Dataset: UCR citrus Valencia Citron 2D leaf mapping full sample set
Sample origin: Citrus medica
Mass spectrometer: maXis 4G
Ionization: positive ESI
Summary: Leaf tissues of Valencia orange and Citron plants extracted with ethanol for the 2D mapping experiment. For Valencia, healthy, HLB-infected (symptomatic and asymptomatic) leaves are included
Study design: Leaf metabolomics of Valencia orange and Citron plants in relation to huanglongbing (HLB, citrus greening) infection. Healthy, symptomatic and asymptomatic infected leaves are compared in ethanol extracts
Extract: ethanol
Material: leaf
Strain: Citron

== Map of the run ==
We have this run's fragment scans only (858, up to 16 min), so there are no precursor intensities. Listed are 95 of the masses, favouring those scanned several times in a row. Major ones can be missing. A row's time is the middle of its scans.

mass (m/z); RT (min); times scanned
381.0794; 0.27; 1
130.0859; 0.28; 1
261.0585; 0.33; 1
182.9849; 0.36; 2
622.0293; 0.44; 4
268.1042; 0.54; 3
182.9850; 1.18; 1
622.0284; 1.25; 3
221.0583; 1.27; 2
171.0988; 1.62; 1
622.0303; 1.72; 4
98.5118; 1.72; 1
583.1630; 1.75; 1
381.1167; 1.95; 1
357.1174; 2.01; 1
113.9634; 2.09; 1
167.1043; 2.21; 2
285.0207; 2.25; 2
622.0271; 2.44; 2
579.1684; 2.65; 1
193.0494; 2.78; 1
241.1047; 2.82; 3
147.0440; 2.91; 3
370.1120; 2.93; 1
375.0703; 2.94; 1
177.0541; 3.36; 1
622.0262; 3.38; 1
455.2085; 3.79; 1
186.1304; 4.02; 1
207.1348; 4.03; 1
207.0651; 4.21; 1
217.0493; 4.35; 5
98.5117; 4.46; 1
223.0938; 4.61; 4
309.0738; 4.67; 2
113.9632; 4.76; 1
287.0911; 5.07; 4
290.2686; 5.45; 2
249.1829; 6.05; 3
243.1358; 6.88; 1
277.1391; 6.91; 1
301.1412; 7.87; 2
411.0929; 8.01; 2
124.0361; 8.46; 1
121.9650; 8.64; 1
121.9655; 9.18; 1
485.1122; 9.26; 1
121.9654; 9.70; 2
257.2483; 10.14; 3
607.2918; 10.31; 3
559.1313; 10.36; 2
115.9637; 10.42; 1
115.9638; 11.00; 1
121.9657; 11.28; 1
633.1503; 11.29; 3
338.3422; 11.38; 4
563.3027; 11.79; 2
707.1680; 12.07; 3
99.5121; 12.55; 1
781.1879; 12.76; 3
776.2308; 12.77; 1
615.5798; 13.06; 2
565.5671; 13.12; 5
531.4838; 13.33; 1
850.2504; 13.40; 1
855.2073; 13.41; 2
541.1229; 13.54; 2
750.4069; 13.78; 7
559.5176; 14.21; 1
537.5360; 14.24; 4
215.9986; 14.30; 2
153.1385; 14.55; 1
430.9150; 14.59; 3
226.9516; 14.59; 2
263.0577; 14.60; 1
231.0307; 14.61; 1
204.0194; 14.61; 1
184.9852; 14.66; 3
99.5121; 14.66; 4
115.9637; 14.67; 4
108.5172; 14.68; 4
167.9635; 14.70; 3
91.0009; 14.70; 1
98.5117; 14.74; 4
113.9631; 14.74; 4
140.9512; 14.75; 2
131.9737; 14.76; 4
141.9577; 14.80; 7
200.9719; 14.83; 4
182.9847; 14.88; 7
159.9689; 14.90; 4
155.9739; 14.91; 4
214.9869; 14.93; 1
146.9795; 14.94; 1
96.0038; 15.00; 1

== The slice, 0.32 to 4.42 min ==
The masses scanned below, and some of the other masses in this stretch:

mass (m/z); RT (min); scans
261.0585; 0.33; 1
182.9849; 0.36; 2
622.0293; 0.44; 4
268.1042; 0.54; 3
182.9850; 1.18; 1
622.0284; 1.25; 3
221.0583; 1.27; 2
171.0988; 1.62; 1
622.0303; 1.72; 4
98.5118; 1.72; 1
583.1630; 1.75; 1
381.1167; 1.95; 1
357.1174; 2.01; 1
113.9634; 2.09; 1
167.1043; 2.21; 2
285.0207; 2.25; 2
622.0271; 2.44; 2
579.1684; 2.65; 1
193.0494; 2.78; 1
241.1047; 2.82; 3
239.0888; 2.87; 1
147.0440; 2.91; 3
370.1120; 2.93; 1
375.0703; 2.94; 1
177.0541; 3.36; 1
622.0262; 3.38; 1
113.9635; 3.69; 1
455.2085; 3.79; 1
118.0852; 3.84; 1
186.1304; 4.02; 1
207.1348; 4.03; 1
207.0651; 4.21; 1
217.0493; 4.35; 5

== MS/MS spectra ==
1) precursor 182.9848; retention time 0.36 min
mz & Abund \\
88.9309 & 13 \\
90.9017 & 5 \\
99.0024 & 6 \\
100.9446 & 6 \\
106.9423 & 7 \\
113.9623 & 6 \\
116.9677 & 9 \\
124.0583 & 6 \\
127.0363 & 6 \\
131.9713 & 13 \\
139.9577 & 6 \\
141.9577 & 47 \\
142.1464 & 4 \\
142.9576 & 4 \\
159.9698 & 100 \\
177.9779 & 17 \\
Likely inorganic or metal-containing ion.

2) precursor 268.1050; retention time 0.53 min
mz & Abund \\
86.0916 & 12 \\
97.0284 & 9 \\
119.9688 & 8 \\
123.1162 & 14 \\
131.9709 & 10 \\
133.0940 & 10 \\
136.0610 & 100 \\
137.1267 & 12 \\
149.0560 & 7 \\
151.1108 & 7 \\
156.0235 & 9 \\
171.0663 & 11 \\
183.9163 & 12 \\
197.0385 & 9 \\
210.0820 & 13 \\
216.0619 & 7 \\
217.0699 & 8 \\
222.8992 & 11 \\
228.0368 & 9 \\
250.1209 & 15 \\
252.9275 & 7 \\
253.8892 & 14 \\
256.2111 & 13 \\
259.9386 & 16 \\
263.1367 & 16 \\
Ion formula C10H14N5O4+; adduct and structure open. A better scan would help confirm this.

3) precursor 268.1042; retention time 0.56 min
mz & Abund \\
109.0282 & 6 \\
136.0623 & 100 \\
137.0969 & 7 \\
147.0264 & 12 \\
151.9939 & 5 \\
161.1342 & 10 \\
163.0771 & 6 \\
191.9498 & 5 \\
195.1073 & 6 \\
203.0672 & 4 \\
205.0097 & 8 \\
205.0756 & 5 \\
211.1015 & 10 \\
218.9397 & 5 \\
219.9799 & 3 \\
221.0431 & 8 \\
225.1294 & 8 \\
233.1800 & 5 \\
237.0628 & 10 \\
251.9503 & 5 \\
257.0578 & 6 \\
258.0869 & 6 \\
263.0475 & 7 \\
Tentatively Adenosine, Nc1ncnc2c1ncn2C1OC(CO)C(O)C1O or a related isomer (C10H13N5O4, [M+H]+). A better scan would help confirm this.
Structure candidates for C10H13N5O4 [M+H]+, most likely first:
- Adenosine, Nc1ncnc2c1ncn2C1OC(CO)C(O)C1O (0.30)
- not listed (0.70)
Peaks:
- 237.0628 = C9H9N4O4+ loss of CH5N
- 136.0623 = C5H6N5+
- 109.0282 = C6H5O2+

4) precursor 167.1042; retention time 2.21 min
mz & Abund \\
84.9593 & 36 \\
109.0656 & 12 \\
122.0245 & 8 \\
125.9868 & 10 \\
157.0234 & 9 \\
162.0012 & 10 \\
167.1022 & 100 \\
Best ion formula, uncertain: C6H11N6+. A better scan would help confirm this.

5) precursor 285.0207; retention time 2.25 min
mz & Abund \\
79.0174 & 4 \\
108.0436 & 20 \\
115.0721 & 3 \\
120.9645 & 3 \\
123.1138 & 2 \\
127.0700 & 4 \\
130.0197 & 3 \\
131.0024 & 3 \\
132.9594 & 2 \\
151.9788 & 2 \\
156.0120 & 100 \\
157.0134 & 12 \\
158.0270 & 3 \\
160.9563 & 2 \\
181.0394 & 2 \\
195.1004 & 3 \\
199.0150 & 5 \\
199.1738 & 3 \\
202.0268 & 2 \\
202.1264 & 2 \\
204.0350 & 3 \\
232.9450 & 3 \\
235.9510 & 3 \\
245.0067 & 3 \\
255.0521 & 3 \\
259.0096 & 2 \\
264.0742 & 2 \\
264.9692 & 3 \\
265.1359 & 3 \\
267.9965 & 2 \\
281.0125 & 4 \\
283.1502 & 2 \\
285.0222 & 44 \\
Tentatively Sulfaclozine, Nc1ccc(S(=O)(=O)Nc2cncc(Cl)n2)cc1 (C10H9ClN4O2S, [M+H]+). Class: Benzene and substituted derivatives.
Structure candidates for C10H9ClN4O2S [M+H]+, most likely first:
- Sulfaclozine, Nc1ccc(S(=O)(=O)Nc2cncc(Cl)n2)cc1 (0.56)
- Sulfachloropyridazine, Nc1ccc(S(=O)(=O)Nc2ccc(Cl)nn2)cc1 (0.34)
- sulfachlorpyrazine, Nc1ccc(S(=O)(=O)Nc2cnc(Cl)cn2)cc1 (0.03)
- not listed (0.07)
Peaks:
- 285.0222 = C10H10ClN4O2S+ (precursor)
- 156.0120 = C6H6NO2S+
- 108.0436 = C6H6NO+

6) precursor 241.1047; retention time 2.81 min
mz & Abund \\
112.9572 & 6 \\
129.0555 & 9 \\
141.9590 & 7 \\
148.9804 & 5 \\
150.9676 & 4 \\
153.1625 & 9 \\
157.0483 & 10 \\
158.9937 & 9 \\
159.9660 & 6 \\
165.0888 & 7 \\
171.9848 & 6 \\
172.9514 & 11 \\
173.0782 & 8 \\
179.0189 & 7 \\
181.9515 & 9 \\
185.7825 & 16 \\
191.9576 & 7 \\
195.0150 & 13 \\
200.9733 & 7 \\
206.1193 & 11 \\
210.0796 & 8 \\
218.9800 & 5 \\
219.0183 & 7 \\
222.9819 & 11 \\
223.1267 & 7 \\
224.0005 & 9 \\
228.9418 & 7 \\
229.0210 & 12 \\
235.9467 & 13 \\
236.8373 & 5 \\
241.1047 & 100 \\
Ion formula C10H18NaO5+; adduct and structure open. Another ion of the same compound would help confirm this.

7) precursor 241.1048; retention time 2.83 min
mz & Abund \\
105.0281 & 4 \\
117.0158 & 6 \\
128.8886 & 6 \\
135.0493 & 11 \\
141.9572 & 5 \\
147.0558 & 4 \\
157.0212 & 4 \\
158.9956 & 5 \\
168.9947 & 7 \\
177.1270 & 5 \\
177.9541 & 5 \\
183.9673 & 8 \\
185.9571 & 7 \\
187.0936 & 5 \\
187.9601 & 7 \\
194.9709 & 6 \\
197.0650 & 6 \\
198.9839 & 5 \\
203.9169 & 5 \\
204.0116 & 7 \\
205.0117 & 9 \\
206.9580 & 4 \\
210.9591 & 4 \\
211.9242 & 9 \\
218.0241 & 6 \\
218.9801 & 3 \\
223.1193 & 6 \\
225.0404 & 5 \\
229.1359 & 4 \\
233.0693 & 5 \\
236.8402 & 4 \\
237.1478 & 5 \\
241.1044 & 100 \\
Ion formula C10H18NaO5+; adduct and structure open. Another ion of the same compound would help confirm this.

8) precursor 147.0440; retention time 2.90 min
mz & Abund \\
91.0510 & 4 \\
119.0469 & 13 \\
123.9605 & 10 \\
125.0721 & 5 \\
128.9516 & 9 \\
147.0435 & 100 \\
Best ion formula, uncertain: C9H7O2+.

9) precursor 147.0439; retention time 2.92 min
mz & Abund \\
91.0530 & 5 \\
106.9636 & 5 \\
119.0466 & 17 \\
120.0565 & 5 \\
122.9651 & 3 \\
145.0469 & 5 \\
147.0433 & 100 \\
Ion formula C9H7O2+; adduct and structure open. A better scan would help confirm this.

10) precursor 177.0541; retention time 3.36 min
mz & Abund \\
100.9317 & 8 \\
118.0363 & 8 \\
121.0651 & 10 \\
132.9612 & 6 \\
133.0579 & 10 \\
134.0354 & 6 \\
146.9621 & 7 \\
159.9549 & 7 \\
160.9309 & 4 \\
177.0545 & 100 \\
[M+H]+ of C10H8O3; probably herniarin, COc1ccc2ccc(=O)oc2c1 or a near isomer.

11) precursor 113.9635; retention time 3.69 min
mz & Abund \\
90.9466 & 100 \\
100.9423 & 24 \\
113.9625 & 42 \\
Likely inorganic or metal-containing ion. A better scan would help confirm this.

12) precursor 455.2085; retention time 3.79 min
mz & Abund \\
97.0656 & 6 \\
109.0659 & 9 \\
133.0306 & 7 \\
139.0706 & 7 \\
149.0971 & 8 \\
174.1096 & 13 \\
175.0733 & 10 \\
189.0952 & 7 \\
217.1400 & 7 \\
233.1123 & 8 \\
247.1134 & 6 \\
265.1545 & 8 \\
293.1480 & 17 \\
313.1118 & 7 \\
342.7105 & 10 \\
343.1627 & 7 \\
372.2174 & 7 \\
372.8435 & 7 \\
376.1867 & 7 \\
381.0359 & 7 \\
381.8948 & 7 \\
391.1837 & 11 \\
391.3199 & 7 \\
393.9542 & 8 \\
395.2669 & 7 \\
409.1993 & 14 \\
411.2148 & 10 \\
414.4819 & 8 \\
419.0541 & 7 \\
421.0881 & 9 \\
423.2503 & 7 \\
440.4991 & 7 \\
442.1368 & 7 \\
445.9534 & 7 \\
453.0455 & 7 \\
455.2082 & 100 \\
Best ion formula, uncertain: C26H31O7+. A better scan would help confirm this.

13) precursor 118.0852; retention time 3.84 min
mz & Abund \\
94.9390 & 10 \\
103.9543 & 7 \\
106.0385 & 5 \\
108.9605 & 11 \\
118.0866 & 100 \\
Best ion formula, uncertain: C5H12NO2+. A better scan would help confirm this.

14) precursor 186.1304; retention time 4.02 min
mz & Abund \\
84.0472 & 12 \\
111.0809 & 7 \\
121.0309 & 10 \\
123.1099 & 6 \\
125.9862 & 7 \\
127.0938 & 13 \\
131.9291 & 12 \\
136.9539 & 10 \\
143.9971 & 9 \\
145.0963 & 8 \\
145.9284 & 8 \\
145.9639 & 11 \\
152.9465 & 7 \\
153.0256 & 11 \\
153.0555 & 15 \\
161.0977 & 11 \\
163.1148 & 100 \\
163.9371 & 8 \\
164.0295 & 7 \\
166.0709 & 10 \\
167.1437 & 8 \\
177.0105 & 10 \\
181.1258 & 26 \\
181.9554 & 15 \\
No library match. No confident formula.

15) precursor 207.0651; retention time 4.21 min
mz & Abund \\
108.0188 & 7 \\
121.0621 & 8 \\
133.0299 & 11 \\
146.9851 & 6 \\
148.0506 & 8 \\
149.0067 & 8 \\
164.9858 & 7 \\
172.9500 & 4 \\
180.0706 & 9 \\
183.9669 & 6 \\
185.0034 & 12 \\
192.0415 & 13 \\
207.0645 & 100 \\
Ion C11H11O4+, likely [M+H]+ of C11H10O4; structure open.

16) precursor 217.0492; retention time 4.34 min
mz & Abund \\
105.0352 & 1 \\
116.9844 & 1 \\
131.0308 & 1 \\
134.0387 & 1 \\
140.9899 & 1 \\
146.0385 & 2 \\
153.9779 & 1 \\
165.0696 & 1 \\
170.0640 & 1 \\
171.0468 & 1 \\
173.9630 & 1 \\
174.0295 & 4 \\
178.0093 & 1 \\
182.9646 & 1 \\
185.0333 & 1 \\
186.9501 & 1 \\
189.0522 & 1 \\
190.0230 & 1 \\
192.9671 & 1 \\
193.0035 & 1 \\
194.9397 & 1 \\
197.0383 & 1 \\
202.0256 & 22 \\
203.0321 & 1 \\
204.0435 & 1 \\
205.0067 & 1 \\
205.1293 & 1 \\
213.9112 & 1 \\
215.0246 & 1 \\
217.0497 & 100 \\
Ion C12H9O4+, likely [M+H]+ of C12H8O4; structure open. A better scan would help confirm this.
Structure candidates for C12H8O4 [M+H]+, most likely first:
- 4-methoxyfuro[3,2-g]chromen-5-one, COc1c2ccoc2cc2occc(=O)c12 (0.09)
- 4-methoxyfuro[2,3-f]chromen-7-one, COc1cc2oc(=O)ccc2c2occc12 (0.07)
- Isobergaptene, COc1cc2occc2c2oc(=O)ccc12 (0.07)
- Bergapten, COc1c2ccoc2cc2oc(=O)ccc12 (0.05)
- 4-methoxyfuro[2,3-g]isochromen-5-one, COc1c2ccoc2cc2ccoc(=O)c12 (0.03)
- not listed (0.69)
Peaks:
- 217.0497 = C12H9O4+ (precursor)
- 203.0321 = C11H7O4+ loss of CH2

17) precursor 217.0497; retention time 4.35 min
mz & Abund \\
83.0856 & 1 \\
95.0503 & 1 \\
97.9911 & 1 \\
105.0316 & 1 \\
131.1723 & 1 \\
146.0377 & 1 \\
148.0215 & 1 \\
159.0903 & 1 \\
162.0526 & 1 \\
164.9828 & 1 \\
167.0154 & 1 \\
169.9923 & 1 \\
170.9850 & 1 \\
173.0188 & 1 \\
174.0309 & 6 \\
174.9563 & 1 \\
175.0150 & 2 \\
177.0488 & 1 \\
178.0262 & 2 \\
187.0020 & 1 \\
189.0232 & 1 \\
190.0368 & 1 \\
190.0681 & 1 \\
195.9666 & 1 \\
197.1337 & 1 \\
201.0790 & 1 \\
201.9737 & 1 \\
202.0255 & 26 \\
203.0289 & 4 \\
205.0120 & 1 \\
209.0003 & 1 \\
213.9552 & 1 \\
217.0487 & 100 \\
Ion C12H9O4+, likely [M+H]+ of C12H8O4; structure open.
Structure candidates for C12H8O4 [M+H]+, most likely first:
- 4-methoxyfuro[3,2-g]chromen-5-one, COc1c2ccoc2cc2occc(=O)c12 (0.10)
- 4-methoxyfuro[2,3-f]chromen-7-one, COc1cc2oc(=O)ccc2c2occc12 (0.08)
- Isobergaptene, COc1cc2occc2c2oc(=O)ccc12 (0.07)
- Bergapten, COc1c2ccoc2cc2oc(=O)ccc12 (0.06)
- 4-methoxyfuro[2,3-g]isochromen-5-one, COc1c2ccoc2cc2ccoc(=O)c12 (0.04)
- not listed (0.65)

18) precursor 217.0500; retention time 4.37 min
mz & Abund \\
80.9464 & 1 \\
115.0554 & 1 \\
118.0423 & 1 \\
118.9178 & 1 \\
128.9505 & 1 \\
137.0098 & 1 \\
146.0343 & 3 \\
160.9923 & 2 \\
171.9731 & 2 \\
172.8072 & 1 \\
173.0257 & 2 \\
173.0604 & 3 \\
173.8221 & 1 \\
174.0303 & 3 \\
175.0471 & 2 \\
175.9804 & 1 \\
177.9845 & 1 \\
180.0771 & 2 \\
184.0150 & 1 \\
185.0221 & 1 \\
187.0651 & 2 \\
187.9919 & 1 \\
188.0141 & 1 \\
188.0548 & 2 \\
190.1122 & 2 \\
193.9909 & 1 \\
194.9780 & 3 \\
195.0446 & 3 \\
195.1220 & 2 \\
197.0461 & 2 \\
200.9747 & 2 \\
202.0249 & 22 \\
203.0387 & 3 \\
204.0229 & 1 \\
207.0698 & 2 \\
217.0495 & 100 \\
Ion C12H9O4+, likely [M+H]+ of C12H8O4; structure open.
Structure candidates for C12H8O4 [M+H]+, most likely first:
- Bergapten, COc1c2ccoc2cc2oc(=O)ccc12 (0.26)
- 4-methoxyfuro[3,2-g]chromen-5-one, COc1c2ccoc2cc2occc(=O)c12 (0.13)
- 4-methoxyfuro[2,3-h]chromen-2-one, COc1cc(=O)oc2c1ccc1occc12 (0.09)
- Isobergaptene, COc1cc2occc2c2oc(=O)ccc12 (0.08)
- 4-methoxyfuro[2,3-f]chromen-7-one, COc1cc2oc(=O)ccc2c2occc12 (0.07)
- not listed (0.37)
Peaks:
- 217.0495 = C12H9O4+ (precursor)
- 173.0604 = C11H9O2+ loss of CO2

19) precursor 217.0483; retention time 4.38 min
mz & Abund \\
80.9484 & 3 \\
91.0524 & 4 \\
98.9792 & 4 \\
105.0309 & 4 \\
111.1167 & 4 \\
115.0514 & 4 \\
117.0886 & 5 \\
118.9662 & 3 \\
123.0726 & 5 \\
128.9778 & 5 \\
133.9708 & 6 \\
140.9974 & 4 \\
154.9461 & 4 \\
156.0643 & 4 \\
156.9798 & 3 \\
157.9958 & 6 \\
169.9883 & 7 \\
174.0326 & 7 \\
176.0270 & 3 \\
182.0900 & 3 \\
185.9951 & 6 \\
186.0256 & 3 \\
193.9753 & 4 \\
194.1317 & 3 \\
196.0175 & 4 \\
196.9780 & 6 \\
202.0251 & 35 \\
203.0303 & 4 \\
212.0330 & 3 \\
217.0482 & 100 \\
Best ion formula, uncertain: C12H9O4+.

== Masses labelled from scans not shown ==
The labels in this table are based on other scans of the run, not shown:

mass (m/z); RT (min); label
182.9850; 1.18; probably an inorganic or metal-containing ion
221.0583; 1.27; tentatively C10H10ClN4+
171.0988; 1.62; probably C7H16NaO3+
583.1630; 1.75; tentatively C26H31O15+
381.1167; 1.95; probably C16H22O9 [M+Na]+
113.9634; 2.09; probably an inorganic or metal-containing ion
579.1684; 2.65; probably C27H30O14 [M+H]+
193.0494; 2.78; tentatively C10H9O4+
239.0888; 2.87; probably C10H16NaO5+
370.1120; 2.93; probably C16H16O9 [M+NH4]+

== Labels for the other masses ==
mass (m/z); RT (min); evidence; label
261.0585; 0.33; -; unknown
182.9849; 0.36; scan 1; probably an inorganic or metal-containing ion
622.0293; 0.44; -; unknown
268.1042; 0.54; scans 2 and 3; tentatively Adenosine or an isomer, C10H13N5O4 [M+H]+
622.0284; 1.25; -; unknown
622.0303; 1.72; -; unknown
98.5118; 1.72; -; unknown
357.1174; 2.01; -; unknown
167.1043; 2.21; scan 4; tentatively C6H11N6+
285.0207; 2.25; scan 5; tentatively Sulfaclozine, C10H9ClN4O2S [M+H]+, often an added standard
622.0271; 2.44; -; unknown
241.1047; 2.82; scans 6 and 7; probably C10H18NaO5+
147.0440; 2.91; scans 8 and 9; tentatively C9H7O2+
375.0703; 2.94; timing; probably [M+Na]+ of the molecule that gives 370.1120 (C16H16O9)
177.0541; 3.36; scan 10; likely herniarin or an isomer, C10H8O3 [M+H]+
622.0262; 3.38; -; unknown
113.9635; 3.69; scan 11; probably an inorganic or metal-containing ion
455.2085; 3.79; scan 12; tentatively C26H31O7+
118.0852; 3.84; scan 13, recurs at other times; tentatively C5H12NO2+ (perhaps background, or a peak's tail)
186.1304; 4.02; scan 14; unknown
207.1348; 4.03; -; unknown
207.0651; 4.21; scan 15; probably C11H10O4 [M+H]+
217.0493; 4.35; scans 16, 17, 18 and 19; probably C12H8O4 [M+H]+

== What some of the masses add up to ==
- At 2.93 min, 2 masses probably come from one molecule, C16H16O9: 370.1120 [M+NH4]+ and 375.0703 [M+Na]+.